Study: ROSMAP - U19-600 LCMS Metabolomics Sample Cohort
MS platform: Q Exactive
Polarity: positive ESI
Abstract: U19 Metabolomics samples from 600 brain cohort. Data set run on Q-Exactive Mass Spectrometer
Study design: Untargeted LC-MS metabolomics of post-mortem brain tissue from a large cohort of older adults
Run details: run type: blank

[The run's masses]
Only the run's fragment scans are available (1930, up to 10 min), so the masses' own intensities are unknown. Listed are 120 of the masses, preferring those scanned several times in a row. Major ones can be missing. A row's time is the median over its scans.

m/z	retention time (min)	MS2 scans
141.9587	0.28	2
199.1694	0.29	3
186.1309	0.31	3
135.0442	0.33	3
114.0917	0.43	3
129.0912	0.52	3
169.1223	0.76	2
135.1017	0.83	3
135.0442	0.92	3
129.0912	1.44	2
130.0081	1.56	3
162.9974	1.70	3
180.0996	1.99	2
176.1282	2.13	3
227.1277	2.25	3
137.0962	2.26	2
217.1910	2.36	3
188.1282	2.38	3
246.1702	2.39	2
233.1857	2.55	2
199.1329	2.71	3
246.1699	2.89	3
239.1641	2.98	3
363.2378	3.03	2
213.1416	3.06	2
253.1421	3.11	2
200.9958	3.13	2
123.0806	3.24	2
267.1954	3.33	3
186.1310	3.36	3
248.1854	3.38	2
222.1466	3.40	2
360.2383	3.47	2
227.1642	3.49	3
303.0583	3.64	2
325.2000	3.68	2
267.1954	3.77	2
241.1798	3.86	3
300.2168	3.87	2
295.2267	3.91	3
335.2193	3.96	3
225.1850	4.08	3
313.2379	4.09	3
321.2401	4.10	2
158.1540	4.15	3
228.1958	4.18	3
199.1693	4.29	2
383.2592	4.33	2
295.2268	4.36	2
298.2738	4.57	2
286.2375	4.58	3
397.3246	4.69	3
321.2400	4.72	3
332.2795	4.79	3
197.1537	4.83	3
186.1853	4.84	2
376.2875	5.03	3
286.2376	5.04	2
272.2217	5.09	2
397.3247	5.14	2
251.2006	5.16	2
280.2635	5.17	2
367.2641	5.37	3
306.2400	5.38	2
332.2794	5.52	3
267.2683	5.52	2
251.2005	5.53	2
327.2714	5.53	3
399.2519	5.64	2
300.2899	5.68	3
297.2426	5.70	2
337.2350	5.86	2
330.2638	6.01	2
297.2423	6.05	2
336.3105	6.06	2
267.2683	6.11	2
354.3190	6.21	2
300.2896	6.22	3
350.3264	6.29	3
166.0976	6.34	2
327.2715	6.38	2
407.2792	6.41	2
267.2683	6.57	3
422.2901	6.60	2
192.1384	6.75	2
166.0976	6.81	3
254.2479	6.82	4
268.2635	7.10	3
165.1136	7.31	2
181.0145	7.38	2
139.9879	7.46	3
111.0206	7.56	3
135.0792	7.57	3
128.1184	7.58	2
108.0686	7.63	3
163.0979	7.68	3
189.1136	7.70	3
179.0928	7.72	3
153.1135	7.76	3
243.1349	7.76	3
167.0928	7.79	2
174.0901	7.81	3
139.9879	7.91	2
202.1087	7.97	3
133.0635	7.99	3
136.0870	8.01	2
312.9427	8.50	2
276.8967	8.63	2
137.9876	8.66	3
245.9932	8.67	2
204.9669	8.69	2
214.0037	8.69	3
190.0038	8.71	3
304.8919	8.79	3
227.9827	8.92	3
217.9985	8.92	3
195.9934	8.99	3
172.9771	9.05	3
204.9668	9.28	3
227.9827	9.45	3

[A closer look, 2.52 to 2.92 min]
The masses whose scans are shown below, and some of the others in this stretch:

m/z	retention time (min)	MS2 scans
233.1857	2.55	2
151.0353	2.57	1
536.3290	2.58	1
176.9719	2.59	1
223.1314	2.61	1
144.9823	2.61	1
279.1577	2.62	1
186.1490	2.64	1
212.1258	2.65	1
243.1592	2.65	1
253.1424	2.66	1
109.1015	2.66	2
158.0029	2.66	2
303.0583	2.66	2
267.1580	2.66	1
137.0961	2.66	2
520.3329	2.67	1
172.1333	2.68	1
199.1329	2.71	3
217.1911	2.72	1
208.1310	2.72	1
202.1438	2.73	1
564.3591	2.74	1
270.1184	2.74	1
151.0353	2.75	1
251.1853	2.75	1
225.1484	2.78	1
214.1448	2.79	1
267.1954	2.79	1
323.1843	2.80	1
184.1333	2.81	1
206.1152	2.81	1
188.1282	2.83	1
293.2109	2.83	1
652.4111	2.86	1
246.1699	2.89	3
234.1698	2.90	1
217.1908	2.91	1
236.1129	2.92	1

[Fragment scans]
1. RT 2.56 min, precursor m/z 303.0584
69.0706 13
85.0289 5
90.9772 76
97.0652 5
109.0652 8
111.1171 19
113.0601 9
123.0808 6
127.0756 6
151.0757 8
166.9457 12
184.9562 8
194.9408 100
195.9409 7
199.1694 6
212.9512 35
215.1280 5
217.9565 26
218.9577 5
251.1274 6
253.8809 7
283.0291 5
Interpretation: By mass alone: 123.0808 C8H11O+, 113.0601 C6H9O2+, 109.0652 C7H9O+, 97.0652 C6H9O+, 85.0289 C4H5O2+.

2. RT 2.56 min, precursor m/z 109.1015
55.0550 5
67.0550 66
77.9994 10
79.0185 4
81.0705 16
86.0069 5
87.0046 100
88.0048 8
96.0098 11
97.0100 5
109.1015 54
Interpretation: The ion is C8H13+. A better scan would help confirm this.

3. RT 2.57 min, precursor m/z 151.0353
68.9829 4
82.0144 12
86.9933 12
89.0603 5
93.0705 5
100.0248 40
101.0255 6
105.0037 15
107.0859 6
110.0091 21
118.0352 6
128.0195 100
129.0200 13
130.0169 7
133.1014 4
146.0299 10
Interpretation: Likely magnesium adduct ion: MgC5H7N2O2+. (p = 0.79)

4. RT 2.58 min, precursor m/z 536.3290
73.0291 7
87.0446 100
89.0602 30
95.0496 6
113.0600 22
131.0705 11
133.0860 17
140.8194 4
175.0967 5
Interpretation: Likely formula C22H46O13 ([M+NH4]+, ion C22H50NO13+). (p = 0.83).
Annotated peaks: 175.0967: C8H15O4+; 133.0860: C6H13O3+; 131.0705: C6H11O3+; 113.0600: C6H9O2+; 95.0496: C6H7O+; 89.0602: C4H9O2+; 87.0446: C4H7O2+; 73.0291: C3H5O2+

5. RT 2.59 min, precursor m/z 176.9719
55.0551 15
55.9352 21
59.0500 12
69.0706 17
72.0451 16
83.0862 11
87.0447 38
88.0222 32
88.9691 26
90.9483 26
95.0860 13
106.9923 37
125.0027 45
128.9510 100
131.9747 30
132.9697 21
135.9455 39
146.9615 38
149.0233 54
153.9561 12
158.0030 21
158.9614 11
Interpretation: Likely inorganic or metal-containing ion. (p = 0.80)

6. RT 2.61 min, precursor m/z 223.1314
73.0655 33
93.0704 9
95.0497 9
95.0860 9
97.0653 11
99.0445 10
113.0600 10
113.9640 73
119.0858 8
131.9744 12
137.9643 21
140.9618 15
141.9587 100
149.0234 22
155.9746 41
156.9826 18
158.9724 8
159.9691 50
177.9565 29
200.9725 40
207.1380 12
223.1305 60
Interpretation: Best ion formula, uncertain: C11H20NaO3+. This spectrum alone may not be enough to confirm it. Some main peaks are unassigned, so the spectrum may be mixed.

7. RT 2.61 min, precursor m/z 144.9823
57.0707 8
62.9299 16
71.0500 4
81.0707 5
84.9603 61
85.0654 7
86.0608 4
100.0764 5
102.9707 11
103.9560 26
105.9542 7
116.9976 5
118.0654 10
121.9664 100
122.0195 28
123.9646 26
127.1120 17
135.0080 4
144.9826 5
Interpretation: Likely iron adduct ion: FeC3H7NO2+. (p = 0.97)

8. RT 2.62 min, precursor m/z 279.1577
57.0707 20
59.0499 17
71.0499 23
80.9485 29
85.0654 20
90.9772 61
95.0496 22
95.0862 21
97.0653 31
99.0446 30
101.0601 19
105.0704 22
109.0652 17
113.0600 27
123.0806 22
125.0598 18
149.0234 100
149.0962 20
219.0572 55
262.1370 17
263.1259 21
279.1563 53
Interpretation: Best ion formula, uncertain: C14H24NaO4+. This ion alone may not settle the call. (p = 0.58).
Annotated peaks: 279.1563: C14H24NaO4+ (precursor); 263.1259: C13H20NaO4+ loss of CH4; 149.0962: C10H13O+; 125.0598: C7H9O2+; 123.0806: C8H11O+; 113.0600: C6H9O2+; 109.0652: C7H9O+; 105.0704: C8H9+; 101.0601: C5H9O2+; 99.0446: C5H7O2+; 97.0653: C6H9O+; 95.0862: C7H11+; 95.0496: C6H7O+; 85.0654: C5H9O+; 71.0499: C4H7O+; 59.0499: C3H7O+; 57.0707: C4H9+

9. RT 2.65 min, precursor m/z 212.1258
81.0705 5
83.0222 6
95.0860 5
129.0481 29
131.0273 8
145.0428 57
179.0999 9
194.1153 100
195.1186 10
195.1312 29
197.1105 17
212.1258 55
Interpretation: Neutral losses: H2O to 194.1153.

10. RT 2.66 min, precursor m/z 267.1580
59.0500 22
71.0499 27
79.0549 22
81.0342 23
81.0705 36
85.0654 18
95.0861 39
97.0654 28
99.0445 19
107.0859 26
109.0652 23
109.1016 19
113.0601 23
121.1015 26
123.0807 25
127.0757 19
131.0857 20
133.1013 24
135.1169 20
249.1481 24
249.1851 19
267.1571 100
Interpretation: Neutral losses: H2O to 249.1481, C5H8O4 to 135.1169, C6H10O4 to 121.1015. By mass alone: 135.1169 C10H15+, 133.1013 C10H13+, 131.0857 C10H11+, 127.0757 C7H11O2+, 123.0807 C8H11O+, 121.1015 C9H13+, 113.0601 C6H9O2+, 109.1016 C8H13+, 109.0652 C7H9O+, 107.0859 C8H11+, 99.0445 C5H7O2+, 97.0654 C6H9O+, 95.0861 C7H11+, 85.0654 C5H9O+, 81.0705 C6H9+, 81.0342 C5H5O+, 79.0549 C6H7+.

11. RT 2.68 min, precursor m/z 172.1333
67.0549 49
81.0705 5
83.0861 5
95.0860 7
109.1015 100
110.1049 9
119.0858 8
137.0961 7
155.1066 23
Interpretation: The ion is C9H18NO2+. (p = 1.00).
Annotated peaks: 155.1066: C9H15O2+ loss of NH3; 137.0961: C9H13O+ loss of H2O + NH3; 119.0858: C9H11+ loss of 2 H2O + NH3; 109.1015: C8H13+ loss of CH5NO2; 95.0860: C7H11+ loss of C2H7NO2; 83.0861: C6H11+ loss of C3H7NO2; 81.0705: C6H9+ loss of C3H9NO2; 67.0549: C5H7+

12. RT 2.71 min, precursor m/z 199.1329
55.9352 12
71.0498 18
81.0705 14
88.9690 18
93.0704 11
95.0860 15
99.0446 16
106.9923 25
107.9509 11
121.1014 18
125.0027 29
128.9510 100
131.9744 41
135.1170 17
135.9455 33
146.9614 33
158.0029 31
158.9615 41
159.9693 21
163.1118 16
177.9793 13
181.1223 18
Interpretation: Best ion formula, uncertain: C11H19O3+. A better scan would help confirm this. Some main peaks are unassigned, so the spectrum may be mixed.

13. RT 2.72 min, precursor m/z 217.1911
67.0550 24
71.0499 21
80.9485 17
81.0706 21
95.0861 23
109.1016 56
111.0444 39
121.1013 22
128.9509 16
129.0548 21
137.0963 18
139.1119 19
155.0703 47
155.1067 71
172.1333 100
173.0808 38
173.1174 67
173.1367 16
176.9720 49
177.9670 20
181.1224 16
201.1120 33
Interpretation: Best ion formula, uncertain: C11H25N2O2+. This ion alone may not settle the call.

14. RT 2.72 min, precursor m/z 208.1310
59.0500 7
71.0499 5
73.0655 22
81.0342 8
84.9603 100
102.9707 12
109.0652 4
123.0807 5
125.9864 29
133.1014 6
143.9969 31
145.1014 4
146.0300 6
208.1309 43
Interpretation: By mass alone: 73.0655 C4H9O+.

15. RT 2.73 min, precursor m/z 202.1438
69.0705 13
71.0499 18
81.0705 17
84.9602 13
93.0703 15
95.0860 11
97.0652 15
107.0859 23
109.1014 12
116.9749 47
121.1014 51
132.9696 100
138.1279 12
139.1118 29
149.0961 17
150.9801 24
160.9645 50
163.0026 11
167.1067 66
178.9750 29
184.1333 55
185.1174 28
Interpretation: The ion is C10H20NO3+. (p = 0.95).
Annotated peaks: 185.1174: C10H17O3+ loss of NH3; 184.1333: C10H18NO2+ loss of H2O; 167.1067: C10H15O2+ loss of H2O + NH3; 149.0961: C10H13O+ loss of 2 H2O + NH3; 139.1118: C9H15O+ loss of CH5NO2; 138.1279: C9H16N+ loss of CH2O2 + H2O; 121.1014: C9H13+; 109.1014: C8H13+ loss of C2H7NO3; 107.0859: C8H11+; 97.0652: C6H9O+; 95.0860: C7H11+; 93.0703: C7H9+; 81.0705: C6H9+; 71.0499: C4H7O+; 69.0705: C5H9+

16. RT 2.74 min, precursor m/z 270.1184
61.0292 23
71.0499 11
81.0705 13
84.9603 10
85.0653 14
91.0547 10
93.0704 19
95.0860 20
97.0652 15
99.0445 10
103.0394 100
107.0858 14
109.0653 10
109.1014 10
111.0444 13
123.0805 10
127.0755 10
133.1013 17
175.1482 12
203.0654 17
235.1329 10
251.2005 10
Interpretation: Best ion formula, uncertain: C9H20NO8+. This spectrum alone may not be enough to confirm it. (p = 0.63).
Annotated peaks: 127.0755: C7H11O2+; 123.0805: C8H11O+; 111.0444: C6H7O2+; 109.1014: C8H13+; 109.0653: C7H9O+; 107.0858: C8H11+; 103.0394: C4H7O3+; 99.0445: C5H7O2+; 97.0652: C6H9O+; 95.0860: C7H11+; 93.0704: C7H9+; 91.0547: C7H7+; 85.0653: C5H9O+; 81.0705: C6H9+; 71.0499: C4H7O+; 61.0292: C2H5O2+

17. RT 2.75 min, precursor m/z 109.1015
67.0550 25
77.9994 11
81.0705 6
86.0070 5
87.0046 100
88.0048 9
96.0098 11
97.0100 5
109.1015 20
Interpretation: The ion is C8H13+. A better scan would help confirm this. Some main peaks are unassigned, so the spectrum may be mixed.

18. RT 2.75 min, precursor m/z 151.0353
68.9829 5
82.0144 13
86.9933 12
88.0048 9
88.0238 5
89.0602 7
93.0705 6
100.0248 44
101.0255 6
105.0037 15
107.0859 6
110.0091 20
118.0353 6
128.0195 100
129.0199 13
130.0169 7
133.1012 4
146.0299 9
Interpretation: Likely magnesium adduct ion: MgC5H7N2O2+. (p = 0.79)

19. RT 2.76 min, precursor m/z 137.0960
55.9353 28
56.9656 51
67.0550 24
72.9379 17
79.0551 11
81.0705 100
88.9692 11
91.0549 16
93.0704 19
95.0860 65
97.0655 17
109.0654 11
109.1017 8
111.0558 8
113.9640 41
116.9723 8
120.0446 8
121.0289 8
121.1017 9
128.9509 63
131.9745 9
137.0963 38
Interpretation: Likely formula C9H12O ([M+H]+, ion C9H13O+). (p = 0.93).
Annotated peaks: 137.0963: C9H13O+ (precursor); 109.1017: C8H13+ loss of CO; 109.0654: C7H9O+ loss of C2H4; 97.0655: C6H9O+ loss of C3H4; 95.0860: C7H11+ loss of C2H2O; 93.0704: C7H9+ loss of C2H4O; 91.0549: C7H7+ loss of C2H6O; 81.0705: C6H9+ loss of C3H4O; 79.0551: C6H7+ loss of C3H6O; 67.0550: C5H7+ loss of C4H6O

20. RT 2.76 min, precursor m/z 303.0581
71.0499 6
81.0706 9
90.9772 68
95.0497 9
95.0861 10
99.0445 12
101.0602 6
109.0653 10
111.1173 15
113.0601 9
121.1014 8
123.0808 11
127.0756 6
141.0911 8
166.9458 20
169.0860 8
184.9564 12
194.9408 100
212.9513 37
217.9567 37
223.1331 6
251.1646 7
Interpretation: By mass alone: 123.0808 C8H11O+, 113.0601 C6H9O2+, 109.0653 C7H9O+, 101.0602 C5H9O2+, 99.0445 C5H7O2+, 95.0861 C7H11+, 95.0497 C6H7O+, 81.0706 C6H9+.

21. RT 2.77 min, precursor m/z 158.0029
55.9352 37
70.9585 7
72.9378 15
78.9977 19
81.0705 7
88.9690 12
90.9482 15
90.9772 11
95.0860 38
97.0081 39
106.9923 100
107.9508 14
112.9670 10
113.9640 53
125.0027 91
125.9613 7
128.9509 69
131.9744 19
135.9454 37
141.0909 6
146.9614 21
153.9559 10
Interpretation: Likely iron adduct ion: FeC5H10O2+. (p = 0.97)

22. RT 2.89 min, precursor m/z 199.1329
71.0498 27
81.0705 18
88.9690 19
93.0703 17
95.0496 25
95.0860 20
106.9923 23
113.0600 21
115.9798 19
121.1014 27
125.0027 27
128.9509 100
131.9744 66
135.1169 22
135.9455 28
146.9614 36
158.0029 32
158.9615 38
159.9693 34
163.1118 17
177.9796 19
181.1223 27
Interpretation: Likely formula C11H18O3 ([M+H]+, ion C11H19O3+). Some main peaks are unassigned, so the spectrum may be mixed.

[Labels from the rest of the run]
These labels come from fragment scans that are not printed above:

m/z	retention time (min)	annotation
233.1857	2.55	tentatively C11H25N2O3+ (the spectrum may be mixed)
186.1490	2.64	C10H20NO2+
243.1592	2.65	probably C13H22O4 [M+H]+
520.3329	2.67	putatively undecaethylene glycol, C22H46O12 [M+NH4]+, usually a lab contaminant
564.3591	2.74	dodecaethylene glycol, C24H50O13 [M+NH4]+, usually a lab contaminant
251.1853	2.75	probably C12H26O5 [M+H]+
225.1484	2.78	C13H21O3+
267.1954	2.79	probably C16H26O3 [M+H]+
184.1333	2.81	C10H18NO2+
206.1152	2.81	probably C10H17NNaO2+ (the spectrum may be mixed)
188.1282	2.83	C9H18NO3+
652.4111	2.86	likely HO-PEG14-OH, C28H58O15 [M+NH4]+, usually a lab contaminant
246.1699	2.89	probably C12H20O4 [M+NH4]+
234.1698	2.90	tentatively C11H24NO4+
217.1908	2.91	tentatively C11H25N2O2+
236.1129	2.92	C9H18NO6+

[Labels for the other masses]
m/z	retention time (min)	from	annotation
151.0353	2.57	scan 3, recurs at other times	probably a magnesium adduct ion (perhaps background, or a peak's tail)
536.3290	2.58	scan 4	probably C22H46O13 [M+NH4]+
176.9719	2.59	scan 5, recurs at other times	probably an inorganic or metal-containing ion (perhaps background, or a peak's tail)
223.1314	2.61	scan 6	tentatively C11H20NaO3+ (the spectrum may be mixed)
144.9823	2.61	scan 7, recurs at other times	probably an iron adduct ion (perhaps background, or a peak's tail)
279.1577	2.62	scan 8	tentatively C14H24NaO4+
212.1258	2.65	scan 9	not assigned
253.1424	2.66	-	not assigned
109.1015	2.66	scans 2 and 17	probably C8H13+
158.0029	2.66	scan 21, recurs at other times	probably an iron adduct ion (perhaps background, or a peak's tail)
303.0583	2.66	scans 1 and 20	not assigned
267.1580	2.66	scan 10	not assigned
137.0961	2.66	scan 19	probably C9H12O [M+H]+
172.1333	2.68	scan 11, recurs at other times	C9H18NO2+ (perhaps background, or a peak's tail)
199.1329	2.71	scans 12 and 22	probably C11H18O3 [M+H]+ (the spectrum may be mixed)
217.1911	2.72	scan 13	tentatively C11H25N2O2+
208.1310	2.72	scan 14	not assigned
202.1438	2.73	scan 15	C10H20NO3+
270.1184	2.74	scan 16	tentatively C9H20NO8+
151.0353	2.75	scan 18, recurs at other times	probably a magnesium adduct ion (perhaps background, or a peak's tail)
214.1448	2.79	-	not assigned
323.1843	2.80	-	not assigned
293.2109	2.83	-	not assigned